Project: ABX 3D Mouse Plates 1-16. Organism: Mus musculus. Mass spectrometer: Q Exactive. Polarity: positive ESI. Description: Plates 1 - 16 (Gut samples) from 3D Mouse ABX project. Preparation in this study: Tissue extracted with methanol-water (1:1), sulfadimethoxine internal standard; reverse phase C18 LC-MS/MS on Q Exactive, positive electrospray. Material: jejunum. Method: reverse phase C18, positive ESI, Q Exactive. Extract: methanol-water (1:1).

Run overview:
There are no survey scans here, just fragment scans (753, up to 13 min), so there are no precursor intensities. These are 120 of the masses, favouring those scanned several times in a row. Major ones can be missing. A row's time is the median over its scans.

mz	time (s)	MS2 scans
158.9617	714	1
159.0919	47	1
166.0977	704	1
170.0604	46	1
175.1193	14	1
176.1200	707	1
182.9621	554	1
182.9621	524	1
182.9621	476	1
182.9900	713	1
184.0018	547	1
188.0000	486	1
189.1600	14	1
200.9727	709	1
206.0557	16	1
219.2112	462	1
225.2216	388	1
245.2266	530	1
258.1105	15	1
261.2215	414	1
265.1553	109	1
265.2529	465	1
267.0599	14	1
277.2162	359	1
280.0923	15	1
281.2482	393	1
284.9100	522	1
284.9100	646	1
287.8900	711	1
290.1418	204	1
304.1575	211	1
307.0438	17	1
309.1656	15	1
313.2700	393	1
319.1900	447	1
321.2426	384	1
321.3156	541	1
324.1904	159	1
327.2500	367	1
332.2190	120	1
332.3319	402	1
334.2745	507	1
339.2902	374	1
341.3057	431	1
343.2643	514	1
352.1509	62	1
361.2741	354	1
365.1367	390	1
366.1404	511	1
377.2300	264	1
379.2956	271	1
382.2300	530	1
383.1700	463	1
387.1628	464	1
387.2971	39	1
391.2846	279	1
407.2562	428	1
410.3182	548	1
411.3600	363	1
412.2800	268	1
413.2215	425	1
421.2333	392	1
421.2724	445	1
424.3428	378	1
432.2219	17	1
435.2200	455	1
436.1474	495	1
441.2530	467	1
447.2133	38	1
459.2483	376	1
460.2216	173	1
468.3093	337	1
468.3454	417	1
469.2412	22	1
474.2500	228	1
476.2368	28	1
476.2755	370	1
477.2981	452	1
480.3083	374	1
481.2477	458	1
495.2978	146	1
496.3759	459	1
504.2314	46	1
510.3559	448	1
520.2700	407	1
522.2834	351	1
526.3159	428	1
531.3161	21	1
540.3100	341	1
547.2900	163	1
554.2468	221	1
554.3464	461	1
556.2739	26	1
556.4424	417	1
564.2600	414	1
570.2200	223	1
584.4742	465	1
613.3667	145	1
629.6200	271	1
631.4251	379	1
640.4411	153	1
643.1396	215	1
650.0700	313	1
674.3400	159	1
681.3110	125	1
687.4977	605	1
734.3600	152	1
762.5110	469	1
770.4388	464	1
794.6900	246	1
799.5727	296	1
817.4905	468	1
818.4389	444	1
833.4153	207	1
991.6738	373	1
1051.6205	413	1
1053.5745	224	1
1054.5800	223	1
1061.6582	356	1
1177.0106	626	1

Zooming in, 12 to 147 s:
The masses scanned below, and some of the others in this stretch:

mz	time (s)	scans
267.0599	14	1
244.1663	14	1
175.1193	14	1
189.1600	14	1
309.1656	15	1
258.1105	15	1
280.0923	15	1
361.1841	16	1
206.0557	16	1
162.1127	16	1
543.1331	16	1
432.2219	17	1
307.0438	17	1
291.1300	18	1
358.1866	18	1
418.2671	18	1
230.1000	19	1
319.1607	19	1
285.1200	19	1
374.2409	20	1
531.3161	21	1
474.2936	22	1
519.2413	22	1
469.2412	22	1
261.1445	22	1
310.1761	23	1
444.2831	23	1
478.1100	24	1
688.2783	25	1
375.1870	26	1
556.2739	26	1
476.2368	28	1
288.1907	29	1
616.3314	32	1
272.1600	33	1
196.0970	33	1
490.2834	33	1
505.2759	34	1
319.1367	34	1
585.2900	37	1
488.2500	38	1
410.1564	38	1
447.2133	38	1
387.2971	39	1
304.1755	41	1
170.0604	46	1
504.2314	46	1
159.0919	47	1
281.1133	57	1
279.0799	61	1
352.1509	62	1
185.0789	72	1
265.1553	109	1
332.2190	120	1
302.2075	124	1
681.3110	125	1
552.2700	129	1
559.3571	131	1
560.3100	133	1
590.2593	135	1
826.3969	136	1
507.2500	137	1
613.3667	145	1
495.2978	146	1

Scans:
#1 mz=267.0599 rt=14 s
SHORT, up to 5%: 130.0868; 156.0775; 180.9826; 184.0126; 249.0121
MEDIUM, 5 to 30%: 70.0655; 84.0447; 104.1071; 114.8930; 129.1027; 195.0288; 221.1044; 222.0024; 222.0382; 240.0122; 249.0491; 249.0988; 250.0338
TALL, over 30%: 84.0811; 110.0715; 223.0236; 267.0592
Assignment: Mass differences fit NH3 to 250.0338, H2O to 249.0491, C2H7N to 222.0024. Low-mass fragments fit 84.0811 C5H10N+, 84.0447 C4H6NO+, 70.0655 C4H8N+. Commonly read as 84.0811 (lysine or pipecolate immonium), though other structures fit.

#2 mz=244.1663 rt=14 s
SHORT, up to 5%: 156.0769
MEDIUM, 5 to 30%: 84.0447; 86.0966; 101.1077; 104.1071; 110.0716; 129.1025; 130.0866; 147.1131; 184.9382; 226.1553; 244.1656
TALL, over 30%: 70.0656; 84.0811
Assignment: The ion is C11H22N3O3+. Class: Carboxylic acids and derivatives.
Annotated peaks:
  m/z 70.0656 C4H8N+
  m/z 84.0447 C4H6NO+
  m/z 84.0811 C5H10N+
  m/z 86.0966 C5H12N+
  m/z 101.1077 C5H13N2+
  m/z 104.1071 C5H14NO+
  m/z 110.0716 C5H8N3+
  m/z 129.1025 C6H13N2O+
  m/z 130.0866 C6H12NO2+
  m/z 147.1131 C6H15N2O2+ (loss of C5H7NO)
  m/z 156.0769 C6H10N3O2+ (loss of C5H12O)
  m/z 226.1553 C11H20N3O2+ (loss of H2O)
  m/z 244.1656 C11H22N3O3+ (precursor)

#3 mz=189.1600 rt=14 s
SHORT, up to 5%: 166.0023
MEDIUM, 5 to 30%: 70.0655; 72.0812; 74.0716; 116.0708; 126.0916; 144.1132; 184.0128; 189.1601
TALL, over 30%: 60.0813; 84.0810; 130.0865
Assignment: Tentative: Nepsilon,nepsilon,nepsilon-trimethyllysine (C9H20N2O2, [M+H]+), C[N+](C)(C)CCCCC(N)C(=O)[O-], or a close isomer.
Annotated peaks:
  m/z 60.0813 C3H10N+
  m/z 84.0810 C5H10N+
  m/z 130.0865 C6H12NO2+ (loss of C3H9N)
  m/z 189.1601 C9H21N2O2+ (precursor)

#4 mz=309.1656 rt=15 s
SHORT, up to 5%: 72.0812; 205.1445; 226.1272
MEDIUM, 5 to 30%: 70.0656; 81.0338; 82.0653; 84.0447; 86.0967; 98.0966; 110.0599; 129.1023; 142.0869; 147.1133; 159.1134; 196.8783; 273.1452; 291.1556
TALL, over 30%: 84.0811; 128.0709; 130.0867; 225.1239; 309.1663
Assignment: [M+H]+ of C12H24N2O7. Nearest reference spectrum fructosyl-lysine, NC(CCCCNCC(=O)C(O)C(O)C(O)CO)C(=O)O; the fit is partial, so an isomer is as likely.
Annotated peaks:
  m/z 81.0338 C5H5O+
  m/z 82.0653 C5H8N+
  m/z 84.0811 C5H10N+
  m/z 86.0967 C5H12N+
  m/z 98.0966 C6H12N+
  m/z 110.0599 C6H8NO+
  m/z 128.0709 C6H10NO2+
  m/z 130.0867 C6H12NO2+
  m/z 147.1133 C6H15N2O2+
  m/z 159.1134 C7H15N2O2+
  m/z 225.1239 C11H17N2O3+
  m/z 273.1452 C12H21N2O5+ (loss of 2 H2O)
  m/z 291.1556 C12H23N2O6+ (loss of H2O)
  m/z 309.1663 C12H25N2O7+ (precursor)

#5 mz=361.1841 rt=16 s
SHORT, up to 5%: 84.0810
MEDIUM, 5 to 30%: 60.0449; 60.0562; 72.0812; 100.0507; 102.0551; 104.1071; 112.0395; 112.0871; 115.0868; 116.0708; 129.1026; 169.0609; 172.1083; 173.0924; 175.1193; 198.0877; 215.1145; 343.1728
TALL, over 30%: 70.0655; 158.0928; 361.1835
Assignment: Ion C13H25N6O6+, likely [M+H]+ of C13H24N6O6; structure open. Class: Polypeptides.
Annotated peaks:
  m/z 60.0449 C2H6NO+
  m/z 70.0655 C4H8N+
  m/z 72.0812 C4H10N+
  m/z 84.0810 C5H10N+
  m/z 100.0507 C3H6N3O+
  m/z 102.0551 C4H8NO2+
  m/z 104.1071 C5H14NO+
  m/z 112.0395 C5H6NO2+
  m/z 112.0871 C5H10N3+
  m/z 115.0868 C5H11N2O+
  m/z 116.0708 C5H10NO2+
  m/z 129.1026 C6H13N2O+
  m/z 158.0928 C6H12N3O2+
  m/z 169.0609 C7H9N2O3+
  m/z 172.1083 C7H14N3O2+
  m/z 173.0924 C7H13N2O3+
  m/z 175.1193 C6H15N4O2+
  m/z 198.0877 C8H12N3O3+
  m/z 215.1145 C8H15N4O3+
  m/z 343.1728 C13H23N6O5+ (loss of H2O)
  m/z 361.1835 C13H25N6O6+ (precursor)

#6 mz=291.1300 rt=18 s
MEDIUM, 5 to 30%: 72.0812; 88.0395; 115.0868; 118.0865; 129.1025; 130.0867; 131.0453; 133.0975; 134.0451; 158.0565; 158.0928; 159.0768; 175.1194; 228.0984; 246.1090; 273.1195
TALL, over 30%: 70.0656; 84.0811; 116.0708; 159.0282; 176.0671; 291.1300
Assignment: [M+H]+ of C10H18N4O6. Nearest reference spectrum Argininosuccinic acid, N=C(NCCCC(N)C(=O)O)NC(CC(=O)O)C(=O)O; the fit is partial, so an isomer is as likely.
Annotated peaks:
  m/z 70.0656 C4H8N+
  m/z 72.0812 C4H10N+
  m/z 88.0395 C3H6NO2+
  m/z 115.0868 C5H11N2O+
  m/z 116.0708 C5H10NO2+
  m/z 131.0453 C4H7N2O3+
  m/z 133.0975 C5H13N2O2+
  m/z 134.0451 C4H8NO4+
  m/z 158.0565 C5H8N3O3+
  m/z 159.0768 C6H11N2O3+
  m/z 176.0671 C5H10N3O4+
  m/z 228.0984 C9H14N3O4+ (loss of CH5NO2)
  m/z 246.1090 C9H16N3O5+ (loss of CH3NO)
  m/z 273.1195 C10H17N4O5+ (loss of H2O)
  m/z 291.1300 C10H19N4O6+ (precursor)

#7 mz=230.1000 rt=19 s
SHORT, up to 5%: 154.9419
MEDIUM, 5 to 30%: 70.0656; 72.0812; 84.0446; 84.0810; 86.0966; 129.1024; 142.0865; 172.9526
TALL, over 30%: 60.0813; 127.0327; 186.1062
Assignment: The ion is C8H17NNaO5+. Another ion of the same compound would help confirm this.

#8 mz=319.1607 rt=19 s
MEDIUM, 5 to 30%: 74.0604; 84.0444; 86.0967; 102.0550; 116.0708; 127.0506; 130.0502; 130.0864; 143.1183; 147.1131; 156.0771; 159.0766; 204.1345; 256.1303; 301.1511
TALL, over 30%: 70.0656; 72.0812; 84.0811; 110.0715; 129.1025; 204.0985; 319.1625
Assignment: Ion formula probably C12H23N4O6+.
Annotated peaks:
  m/z 70.0656 C4H8N+
  m/z 72.0812 C4H10N+
  m/z 74.0604 C3H8NO+
  m/z 84.0444 C4H6NO+
  m/z 84.0811 C5H10N+
  m/z 86.0967 C5H12N+
  m/z 102.0550 C4H8NO2+
  m/z 110.0715 C5H8N3+
  m/z 116.0708 C5H10NO2+
  m/z 127.0506 C5H7N2O2+
  m/z 129.1025 C6H13N2O+
  m/z 130.0502 C5H8NO3+
  m/z 130.0864 C6H12NO2+
  m/z 143.1183 C7H15N2O+
  m/z 147.1131 C6H15N2O2+
  m/z 156.0771 C6H10N3O2+
  m/z 159.0766 C6H11N2O3+
  m/z 204.0985 C7H14N3O4+
  m/z 204.1345 C8H18N3O3+
  m/z 256.1303 C11H18N3O4+ (loss of CH5NO2)
  m/z 301.1511 C12H21N4O5+ (loss of H2O)
  m/z 319.1625 C12H23N4O6+ (precursor)
Possible structures for C12H22N4O6 [M+H]+ (probability):
  aspartylglycyllysine, NCCCCC(NC(=O)CNC(=O)C(N)CC(=O)O)C(=O)O (47%)
  other (53%)

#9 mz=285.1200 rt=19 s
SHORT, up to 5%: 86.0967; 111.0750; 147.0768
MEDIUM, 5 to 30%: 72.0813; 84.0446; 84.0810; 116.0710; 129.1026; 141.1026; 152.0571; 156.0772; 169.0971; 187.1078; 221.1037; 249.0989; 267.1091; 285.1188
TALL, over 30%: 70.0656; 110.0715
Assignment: Tentatively Histidylglutamic acid, NC(Cc1c[nH]cn1)C(=O)NC(CCC(=O)O)C(=O)O or a related isomer (C11H16N4O5, [M+H]+).
Annotated peaks:
  m/z 70.0656 C4H8N+
  m/z 72.0813 C4H10N+
  m/z 84.0446 C4H6NO+
  m/z 84.0810 C5H10N+
  m/z 86.0967 C5H12N+
  m/z 110.0715 C5H8N3+
  m/z 116.0710 C5H10NO2+
  m/z 129.1026 C6H13N2O+
  m/z 141.1026 C7H13N2O+
  m/z 147.0768 C5H11N2O3+
  m/z 156.0772 C6H10N3O2+
  m/z 169.0971 C8H13N2O2+
  m/z 187.1078 C8H15N2O3+ (loss of C3H2N2O2)
  m/z 221.1037 C10H13N4O2+ (loss of CH2O2 + H2O)
  m/z 249.0989 C11H13N4O3+ (loss of 2 H2O)
  m/z 267.1091 C11H15N4O4+ (loss of H2O)
  m/z 285.1188 C11H17N4O5+ (precursor)
Possible structures for C11H16N4O5 [M+H]+ (probability):
  Histidylglutamic acid, NC(Cc1c[nH]cn1)C(=O)NC(CCC(=O)O)C(=O)O (12%)
  other (88%)

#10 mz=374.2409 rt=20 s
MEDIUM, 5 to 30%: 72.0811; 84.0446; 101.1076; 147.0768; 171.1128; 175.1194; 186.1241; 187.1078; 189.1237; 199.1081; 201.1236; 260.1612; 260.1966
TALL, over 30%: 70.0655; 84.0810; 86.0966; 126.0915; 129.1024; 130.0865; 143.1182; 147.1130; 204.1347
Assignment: Ion C16H32N5O5+, likely [M+H]+ of C16H31N5O5; structure open.
Annotated peaks:
  m/z 70.0655 C4H8N+
  m/z 72.0811 C4H10N+
  m/z 84.0446 C4H6NO+
  m/z 84.0810 C5H10N+
  m/z 86.0966 C5H12N+
  m/z 101.1076 C5H13N2+
  m/z 126.0915 C7H12NO+
  m/z 129.1024 C6H13N2O+
  m/z 130.0865 C6H12NO2+
  m/z 143.1182 C7H15N2O+
  m/z 147.0768 C5H11N2O3+
  m/z 147.1130 C6H15N2O2+
  m/z 171.1128 C8H15N2O2+
  m/z 175.1194 C6H15N4O2+
  m/z 186.1241 C8H16N3O2+
  m/z 187.1078 C8H15N2O3+
  m/z 189.1237 C8H17N2O3+
  m/z 199.1081 C9H15N2O3+
  m/z 201.1236 C9H17N2O3+
  m/z 204.1347 C8H18N3O3+
  m/z 260.1612 C11H22N3O4+
  m/z 260.1966 C12H26N3O3+
Possible structures for C16H31N5O5 [M+H]+ (probability):
  CC(C)CC(NC(=O)CN)C(=O)NCC(=O)NC(CCCCN)C(=O)O (in silico) (19%)
  other (81%)

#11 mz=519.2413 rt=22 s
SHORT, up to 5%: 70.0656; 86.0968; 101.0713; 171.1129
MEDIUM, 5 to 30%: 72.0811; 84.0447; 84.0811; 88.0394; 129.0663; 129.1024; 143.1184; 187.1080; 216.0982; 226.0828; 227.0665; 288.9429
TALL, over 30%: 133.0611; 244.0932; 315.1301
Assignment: Ion C20H35N6O10+, likely [M+H]+ of C20H34N6O10; structure open.
Annotated peaks:
  m/z 70.0656 C4H8N+
  m/z 72.0811 C4H10N+
  m/z 84.0447 C4H6NO+
  m/z 84.0811 C5H10N+
  m/z 86.0968 C5H12N+
  m/z 88.0394 C3H6NO2+
  m/z 101.0713 C4H9N2O+
  m/z 129.0663 C5H9N2O2+
  m/z 129.1024 C6H13N2O+
  m/z 133.0611 C4H9N2O3+
  m/z 143.1184 C7H15N2O+
  m/z 171.1129 C8H15N2O2+
  m/z 187.1080 C8H15N2O3+
  m/z 216.0982 C8H14N3O4+
  m/z 226.0828 C9H12N3O4+
  m/z 227.0665 C9H11N2O5+
  m/z 244.0932 C9H14N3O5+
Possible structures for C20H34N6O10 [M+H]+ (probability):
  CC(NC(=O)C(CCC(N)=O)NC(=O)C(N)CC(=O)O)C(=O)NC(C(=O)NC(CO)C(=O)O)C(C)C (in silico) (20%)
  other (80%)

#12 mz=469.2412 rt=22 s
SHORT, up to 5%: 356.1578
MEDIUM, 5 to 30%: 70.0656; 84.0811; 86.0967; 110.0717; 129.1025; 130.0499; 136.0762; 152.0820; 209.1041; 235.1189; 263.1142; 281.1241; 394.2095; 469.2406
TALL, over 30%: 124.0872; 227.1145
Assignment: Ion C20H33N6O7+, likely [M+H]+ of C20H32N6O7; structure open.
Annotated peaks:
  m/z 70.0656 C4H8N+
  m/z 84.0811 C5H10N+
  m/z 86.0967 C5H12N+
  m/z 110.0717 C5H8N3+
  m/z 124.0872 C6H10N3+
  m/z 129.1025 C6H13N2O+
  m/z 130.0499 C5H8NO3+
  m/z 136.0762 C8H10NO+
  m/z 152.0820 C7H10N3O+
  m/z 209.1041 C9H13N4O2+
  m/z 227.1145 C9H15N4O3+
  m/z 281.1241 C12H17N4O4+
  m/z 356.1578 C14H22N5O6+
  m/z 394.2095 C18H28N5O5+ (loss of C2H5NO2)
  m/z 469.2406 C20H33N6O7+ (precursor)
Possible structures for C20H32N6O7 [M+H]+ (probability):
  CCC(C)C(N)C(=O)NC(CCC(=O)O)C(=O)NC(Cc1cn(C)cn1)C(=O)NCC(=O)O (in silico) (21%)
  other (79%)

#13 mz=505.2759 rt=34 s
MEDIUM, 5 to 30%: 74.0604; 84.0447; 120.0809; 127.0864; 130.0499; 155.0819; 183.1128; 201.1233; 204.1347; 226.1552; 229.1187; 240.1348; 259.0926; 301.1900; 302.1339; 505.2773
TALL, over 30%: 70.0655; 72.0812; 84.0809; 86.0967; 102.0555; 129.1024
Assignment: Ion C24H37N6O6+, likely [M+H]+ of C24H36N6O6; structure open.
Annotated peaks:
  m/z 70.0655 C4H8N+
  m/z 72.0812 C4H10N+
  m/z 74.0604 C3H8NO+
  m/z 84.0447 C4H6NO+
  m/z 84.0809 C5H10N+
  m/z 86.0967 C5H12N+
  m/z 102.0555 C4H8NO2+
  m/z 120.0809 C8H10N+
  m/z 127.0864 C6H11N2O+
  m/z 129.1024 C6H13N2O+
  m/z 130.0499 C5H8NO3+
  m/z 155.0819 C7H11N2O2+
  m/z 183.1128 C9H15N2O2+
  m/z 201.1233 C9H17N2O3+
  m/z 204.1347 C8H18N3O3+
  m/z 226.1552 C11H20N3O2+
  m/z 229.1187 C10H17N2O4+
  m/z 240.1348 C11H18N3O3+
  m/z 259.0926 C10H15N2O6+
  m/z 505.2773 C24H37N6O6+ (precursor)
Possible structures for C24H36N6O6 [M+H]+ (probability):
  NCCCCC(NC(=O)C1CCCN1C(=O)CNC(=O)C(N)Cc1ccccc1)C(=O)NCC(=O)O (in silico) (16%)
  other (84%)

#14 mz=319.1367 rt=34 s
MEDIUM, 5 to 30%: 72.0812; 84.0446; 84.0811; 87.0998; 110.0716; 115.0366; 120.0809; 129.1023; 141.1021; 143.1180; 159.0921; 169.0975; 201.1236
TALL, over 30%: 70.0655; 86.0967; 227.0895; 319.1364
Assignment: Low-mass fragments fit 169.0975 C8H13N2O2+, 159.0921 C10H11N2+, 143.1180 C7H15N2O+, 129.1023 C6H13N2O+, 120.0809 C8H10N+, 110.0716 C5H8N3+, 86.0967 C5H12N+, 84.0811 C5H10N+, 84.0446 C4H6NO+, 72.0812 C4H10N+, 70.0655 C4H8N+. Commonly read as 120.0809 (phenylalanine immonium), 86.0967 (leucine or isoleucine immonium), 70.0655 (proline immonium), though other structures fit.

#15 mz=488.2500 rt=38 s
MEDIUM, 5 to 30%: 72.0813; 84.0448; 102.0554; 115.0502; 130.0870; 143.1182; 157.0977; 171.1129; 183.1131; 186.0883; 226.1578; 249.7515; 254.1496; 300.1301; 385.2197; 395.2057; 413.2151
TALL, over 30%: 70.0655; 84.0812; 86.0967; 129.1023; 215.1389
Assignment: Ion formula probably C24H34N5O6+. Another ion of the same compound would help confirm this.
Annotated peaks:
  m/z 70.0655 C4H8N+
  m/z 72.0813 C4H10N+
  m/z 84.0448 C4H6NO+
  m/z 84.0812 C5H10N+
  m/z 86.0967 C5H12N+
  m/z 102.0554 C4H8NO2+
  m/z 115.0502 C4H7N2O2+
  m/z 129.1023 C6H13N2O+
  m/z 130.0870 C6H12NO2+
  m/z 143.1182 C7H15N2O+
  m/z 157.0977 C7H13N2O2+
  m/z 171.1129 C8H15N2O2+
  m/z 183.1131 C9H15N2O2+
  m/z 186.0883 C7H12N3O3+
  m/z 215.1389 C10H19N2O3+
  m/z 254.1496 C12H20N3O3+
  m/z 300.1301 C11H18N5O5+

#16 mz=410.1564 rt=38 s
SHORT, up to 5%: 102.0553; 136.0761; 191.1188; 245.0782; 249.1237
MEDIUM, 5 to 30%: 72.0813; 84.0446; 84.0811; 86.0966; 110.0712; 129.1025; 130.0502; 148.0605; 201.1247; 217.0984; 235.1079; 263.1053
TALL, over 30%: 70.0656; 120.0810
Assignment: Tentatively Phe-Asp-Glu, NC(Cc1ccccc1)C(=O)NC(CC(=O)O)C(=O)NC(CCC(=O)O)C(=O)O or a related isomer (C18H23N3O8, [M+H]+).
Annotated peaks:
  m/z 70.0656 C4H8N+
  m/z 72.0813 C4H10N+
  m/z 84.0446 C4H6NO+
  m/z 84.0811 C5H10N+
  m/z 86.0966 C5H12N+
  m/z 102.0553 C4H8NO2+
  m/z 110.0712 C5H8N3+
  m/z 120.0810 C8H10N+
  m/z 129.1025 C6H13N2O+
  m/z 130.0502 C5H8NO3+
  m/z 136.0761 C8H10NO+
  m/z 148.0605 C5H10NO4+
  m/z 191.1188 C11H15N2O+
  m/z 201.1247 C9H17N2O3+
  m/z 217.0984 C12H13N2O2+
  m/z 235.1079 C12H15N2O3+
  m/z 245.0782 C9H13N2O6+
  m/z 249.1237 C13H17N2O3+
Possible structures for C18H23N3O8 [M+H]+ (probability):
  Phe-Asp-Glu, NC(Cc1ccccc1)C(=O)NC(CC(=O)O)C(=O)NC(CCC(=O)O)C(=O)O (15%)
  other (85%)

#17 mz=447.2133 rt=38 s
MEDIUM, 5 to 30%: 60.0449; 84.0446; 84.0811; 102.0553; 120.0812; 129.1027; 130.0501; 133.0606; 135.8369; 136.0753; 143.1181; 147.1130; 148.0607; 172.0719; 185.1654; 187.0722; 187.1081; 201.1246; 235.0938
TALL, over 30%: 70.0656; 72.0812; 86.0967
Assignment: Candidate ion formulas, none certain: C23H31N2O7+ 0.60. If right, neutral C23H30N2O7, [M+H]+. Assuming C23H31N2O7+: fragment formulas: 235.0938 C8H15N2O6+, 201.1246 C9H17N2O3+, 187.1081 C8H15N2O3+, 187.0722 C7H11N2O4+, 185.1654 C10H21N2O+, 148.0607 C5H10NO4+, 147.1130 C6H15N2O2+, 143.1181 C7H15N2O+, 136.0753 C8H10NO+, 133.0606 C4H9N2O3+, 130.0501 C5H8NO3+, 129.1027 C6H13N2O+, 120.0812 C8H10N+, 102.0553 C4H8NO2+, 86.0967 C5H12N+, 84.0811 C5H10N+, 84.0446 C4H6NO+, 72.0812 C4H10N+, 70.0656 C4H8N+, 60.0449 C2H6NO+.

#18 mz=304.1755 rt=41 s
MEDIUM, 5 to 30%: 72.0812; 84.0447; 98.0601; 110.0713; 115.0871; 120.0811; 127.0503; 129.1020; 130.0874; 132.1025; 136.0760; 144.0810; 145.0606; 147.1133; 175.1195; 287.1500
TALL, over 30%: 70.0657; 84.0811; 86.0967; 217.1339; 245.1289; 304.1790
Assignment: Ion C15H22N5O2+, likely [M+H]+ of C15H21N5O2; structure open. Class: Carboxylic acids and derivatives.
Annotated peaks:
  m/z 70.0657 C4H8N+
  m/z 72.0812 C4H10N+
  m/z 84.0447 C4H6NO+
  m/z 84.0811 C5H10N+
  m/z 86.0967 C5H12N+
  m/z 98.0601 C5H8NO+
  m/z 110.0713 C5H8N3+
  m/z 115.0871 C5H11N2O+
  m/z 120.0811 C8H10N+
  m/z 127.0503 C5H7N2O2+
  m/z 129.1020 C6H13N2O+
  m/z 130.0874 C6H12NO2+
  m/z 132.1025 C6H14NO2+
  m/z 136.0760 C8H10NO+
  m/z 144.0810 C10H10N+
  m/z 147.1133 C6H15N2O2+
  m/z 175.1195 C6H15N4O2+
  m/z 217.1339 C13H17N2O+ (loss of C2H5N3O)
  m/z 245.1289 C14H17N2O2+ (loss of CH5N3)
  m/z 287.1500 C15H19N4O2+ (loss of NH3)
  m/z 304.1790 C15H22N5O2+ (precursor)
Possible structures for C15H21N5O2 [M+H]+ (probability):
  N=C(N)NCCCC1NC(=O)C(Cc2ccccc2)NC1=O (52%)
  CC1(CCNC(=N)N)NC(=O)C(Cc2ccccc2)NC1=O (in silico) (3%)
  other (45%)

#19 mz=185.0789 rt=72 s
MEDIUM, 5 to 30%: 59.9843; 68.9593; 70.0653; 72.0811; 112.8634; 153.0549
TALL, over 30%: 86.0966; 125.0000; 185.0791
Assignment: Ion formula probably C5H9N6O2+. May be an in-source fragment. Some main peaks are unassigned, so the spectrum may be mixed.

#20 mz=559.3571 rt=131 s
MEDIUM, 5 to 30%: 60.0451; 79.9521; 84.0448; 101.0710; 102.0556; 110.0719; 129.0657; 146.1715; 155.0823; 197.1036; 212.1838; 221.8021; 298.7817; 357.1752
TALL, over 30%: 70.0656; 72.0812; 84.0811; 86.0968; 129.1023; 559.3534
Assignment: Low-mass fragments fit 155.0823 C7H11N2O2+, 129.1023 C6H13N2O+, 129.0657 C5H9N2O2+, 102.0556 C4H8NO2+, 101.0710 C4H9N2O+, 86.0968 C5H12N+, 84.0811 C5H10N+, 84.0448 C4H6NO+, 72.0812 C4H10N+, 70.0656 C4H8N+, 60.0451 C2H6NO+. Commonly read as 86.0968 (leucine or isoleucine immonium), 84.0811 (lysine or pipecolate immonium), 84.0448 (glutamate or glutamine fragment), though other structures fit.

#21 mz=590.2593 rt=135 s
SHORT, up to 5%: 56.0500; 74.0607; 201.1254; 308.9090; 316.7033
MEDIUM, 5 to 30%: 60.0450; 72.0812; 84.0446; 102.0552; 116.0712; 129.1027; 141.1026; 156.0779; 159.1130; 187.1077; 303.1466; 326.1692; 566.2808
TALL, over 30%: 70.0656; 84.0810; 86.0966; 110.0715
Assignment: Ion C26H36N7O9+, likely [M+H]+ of C26H35N7O9; structure open.
Annotated peaks:
  m/z 56.0500 C3H6N+
  m/z 60.0450 C2H6NO+
  m/z 70.0656 C4H8N+
  m/z 72.0812 C4H10N+
  m/z 74.0607 C3H8NO+
  m/z 84.0446 C4H6NO+
  m/z 84.0810 C5H10N+
  m/z 86.0966 C5H12N+
  m/z 102.0552 C4H8NO2+
  m/z 110.0715 C5H8N3+
  m/z 116.0712 C5H10NO2+
  m/z 129.1027 C6H13N2O+
  m/z 141.1026 C7H13N2O+
  m/z 156.0779 C6H10N3O2+
  m/z 159.1130 C7H15N2O2+
  m/z 187.1077 C8H15N2O3+
  m/z 303.1466 C15H19N4O3+
Possible structures for C26H35N7O9 [M+H]+ (probability):
  CC(NC(=O)C(NC(=O)C(N)CC(=O)O)C(C)O)C(=O)NC(Cc1cnc[nH]1)C(=O)NC(Cc1ccccc1)C(=O)O (in silico) (4%)
  CC(NC(=O)C(CCC(=O)O)NC(=O)C(N)CO)C(=O)NC(Cc1cnc[nH]1)C(=O)NC(Cc1ccccc1)C(=O)O (in silico) (3%)
  CC(NC(=O)C(CO)NC(=O)C(N)CCC(=O)O)C(=O)NC(Cc1cnc[nH]1)C(=O)NC(Cc1ccccc1)C(=O)O (in silico) (3%)
  other (90%)

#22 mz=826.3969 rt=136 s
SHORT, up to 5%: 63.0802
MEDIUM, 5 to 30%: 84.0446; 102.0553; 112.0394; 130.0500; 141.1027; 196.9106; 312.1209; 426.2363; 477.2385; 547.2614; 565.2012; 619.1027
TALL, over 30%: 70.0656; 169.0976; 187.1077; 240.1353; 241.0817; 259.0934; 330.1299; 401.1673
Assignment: Ion C35H56N9O14+, likely [M+H]+ of C35H55N9O14; structure open.
Annotated peaks:
  m/z 70.0656 C4H8N+
  m/z 84.0446 C4H6NO+
  m/z 102.0553 C4H8NO2+
  m/z 112.0394 C5H6NO2+
  m/z 130.0500 C5H8NO3+
  m/z 141.1027 C7H13N2O+
  m/z 169.0976 C8H13N2O2+
  m/z 187.1077 C8H15N2O3+
  m/z 240.1353 C11H18N3O3+
  m/z 241.0817 C10H13N2O5+
  m/z 477.2385 C28H33N2O5+
Possible structures for C35H55N9O14 [M+H]+ (probability):
  CC(=O)NC(CO)C(=O)NC(CCC(=O)O)C(=O)NC(C)C(=O)NC(C)C(=O)N1CCCC1C(=O)NC(C)C(=O)NC(C)C(=O)N1CCCC1C(=O)NC(C)C(=O)O (in silico) (21%)
  other (79%)

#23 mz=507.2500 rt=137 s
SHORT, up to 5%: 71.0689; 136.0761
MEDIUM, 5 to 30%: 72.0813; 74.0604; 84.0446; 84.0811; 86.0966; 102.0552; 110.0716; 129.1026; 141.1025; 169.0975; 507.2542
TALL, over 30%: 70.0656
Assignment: Candidate ion formulas, none certain: C29H35N2O6+ 0.46. Low-mass fragments fit 169.0975 C8H13N2O2+, 141.1025 C7H13N2O+, 129.1026 C6H13N2O+, 110.0716 C5H8N3+, 102.0552 C4H8NO2+, 86.0966 C5H12N+, 84.0811 C5H10N+, 84.0446 C4H6NO+, 74.0604 C3H8NO+, 72.0813 C4H10N+, 70.0656 C4H8N+. Commonly read as 86.0966 (leucine or isoleucine immonium), 84.0811 (lysine or pipecolate immonium), 70.0656 (proline immonium), though other structures fit.

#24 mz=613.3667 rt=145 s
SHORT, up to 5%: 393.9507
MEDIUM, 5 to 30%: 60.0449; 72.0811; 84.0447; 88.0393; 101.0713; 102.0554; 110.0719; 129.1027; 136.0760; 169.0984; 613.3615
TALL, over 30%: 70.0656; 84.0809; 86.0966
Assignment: Ion formula probably C27H49N8O8+. Another ion of the same compound would help confirm this.
Annotated peaks:
  m/z 60.0449 C2H6NO+
  m/z 70.0656 C4H8N+
  m/z 72.0811 C4H10N+
  m/z 84.0447 C4H6NO+
  m/z 84.0809 C5H10N+
  m/z 86.0966 C5H12N+
  m/z 88.0393 C3H6NO2+
  m/z 101.0713 C4H9N2O+
  m/z 102.0554 C4H8NO2+
  m/z 110.0719 C5H8N3+
  m/z 129.1027 C6H13N2O+
  m/z 136.0760 C8H10NO+
  m/z 169.0984 C8H13N2O2+
  m/z 613.3615 C27H49N8O8+ (precursor)

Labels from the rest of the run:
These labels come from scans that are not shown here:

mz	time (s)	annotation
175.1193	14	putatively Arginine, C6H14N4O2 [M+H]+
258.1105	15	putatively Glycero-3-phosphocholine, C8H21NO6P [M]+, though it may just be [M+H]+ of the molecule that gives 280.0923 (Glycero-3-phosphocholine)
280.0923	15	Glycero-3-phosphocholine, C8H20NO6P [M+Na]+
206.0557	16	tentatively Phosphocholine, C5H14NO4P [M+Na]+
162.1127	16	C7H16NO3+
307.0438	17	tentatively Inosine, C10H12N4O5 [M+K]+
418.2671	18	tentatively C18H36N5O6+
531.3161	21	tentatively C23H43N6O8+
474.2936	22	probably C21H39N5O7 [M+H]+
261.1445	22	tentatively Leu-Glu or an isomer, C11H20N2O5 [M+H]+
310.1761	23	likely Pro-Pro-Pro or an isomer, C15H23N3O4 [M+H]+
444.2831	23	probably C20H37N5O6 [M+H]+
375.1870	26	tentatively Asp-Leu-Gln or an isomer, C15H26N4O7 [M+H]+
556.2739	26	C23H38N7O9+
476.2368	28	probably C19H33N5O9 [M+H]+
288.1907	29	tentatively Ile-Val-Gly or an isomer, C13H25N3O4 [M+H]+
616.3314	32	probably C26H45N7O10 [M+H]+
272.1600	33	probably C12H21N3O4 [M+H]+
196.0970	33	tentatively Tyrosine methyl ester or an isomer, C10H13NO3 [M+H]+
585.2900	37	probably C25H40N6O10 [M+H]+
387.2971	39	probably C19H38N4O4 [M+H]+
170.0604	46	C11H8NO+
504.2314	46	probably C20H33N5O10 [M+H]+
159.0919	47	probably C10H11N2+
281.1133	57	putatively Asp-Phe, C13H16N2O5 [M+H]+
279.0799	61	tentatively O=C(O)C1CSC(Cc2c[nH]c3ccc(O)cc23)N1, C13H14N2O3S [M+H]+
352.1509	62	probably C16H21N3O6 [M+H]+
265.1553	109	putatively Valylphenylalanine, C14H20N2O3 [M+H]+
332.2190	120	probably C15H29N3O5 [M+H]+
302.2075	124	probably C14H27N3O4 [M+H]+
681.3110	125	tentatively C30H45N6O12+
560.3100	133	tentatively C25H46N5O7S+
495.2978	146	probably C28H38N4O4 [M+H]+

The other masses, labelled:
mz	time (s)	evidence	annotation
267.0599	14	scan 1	unknown
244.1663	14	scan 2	C11H22N3O3+
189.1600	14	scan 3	tentatively Nepsilon,nepsilon,nepsilon-trimethyllysine or an isomer, C9H20N2O2 [M+H]+
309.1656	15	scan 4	tentatively fructosyl-lysine or an isomer, C12H24N2O7 [M+H]+
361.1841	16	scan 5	probably C13H24N6O6 [M+H]+
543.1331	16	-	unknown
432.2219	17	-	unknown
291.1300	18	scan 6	tentatively Argininosuccinic acid or an isomer, C10H18N4O6 [M+H]+
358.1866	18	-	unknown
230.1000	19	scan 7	probably C8H17NNaO5+
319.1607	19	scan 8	tentatively C12H23N4O6+
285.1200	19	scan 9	tentatively Histidylglutamic acid or an isomer, C11H16N4O5 [M+H]+
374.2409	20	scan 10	probably C16H31N5O5 [M+H]+
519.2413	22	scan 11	probably C20H34N6O10 [M+H]+
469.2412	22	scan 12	probably C20H32N6O7 [M+H]+
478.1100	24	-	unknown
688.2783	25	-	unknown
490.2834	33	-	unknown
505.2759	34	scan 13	probably C24H36N6O6 [M+H]+
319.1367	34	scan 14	unknown
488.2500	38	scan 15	tentatively C24H34N5O6+
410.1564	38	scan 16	tentatively Phe-Asp-Glu or an isomer, C18H23N3O8 [M+H]+
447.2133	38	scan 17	unknown
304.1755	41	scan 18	probably C15H21N5O2 [M+H]+
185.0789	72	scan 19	tentatively C5H9N6O2+ (the spectrum may be mixed)
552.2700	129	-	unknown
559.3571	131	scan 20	unknown
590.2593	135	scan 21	probably C26H35N7O9 [M+H]+
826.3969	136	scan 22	probably C35H55N9O14 [M+H]+
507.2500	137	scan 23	unknown
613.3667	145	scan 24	tentatively C27H49N8O8+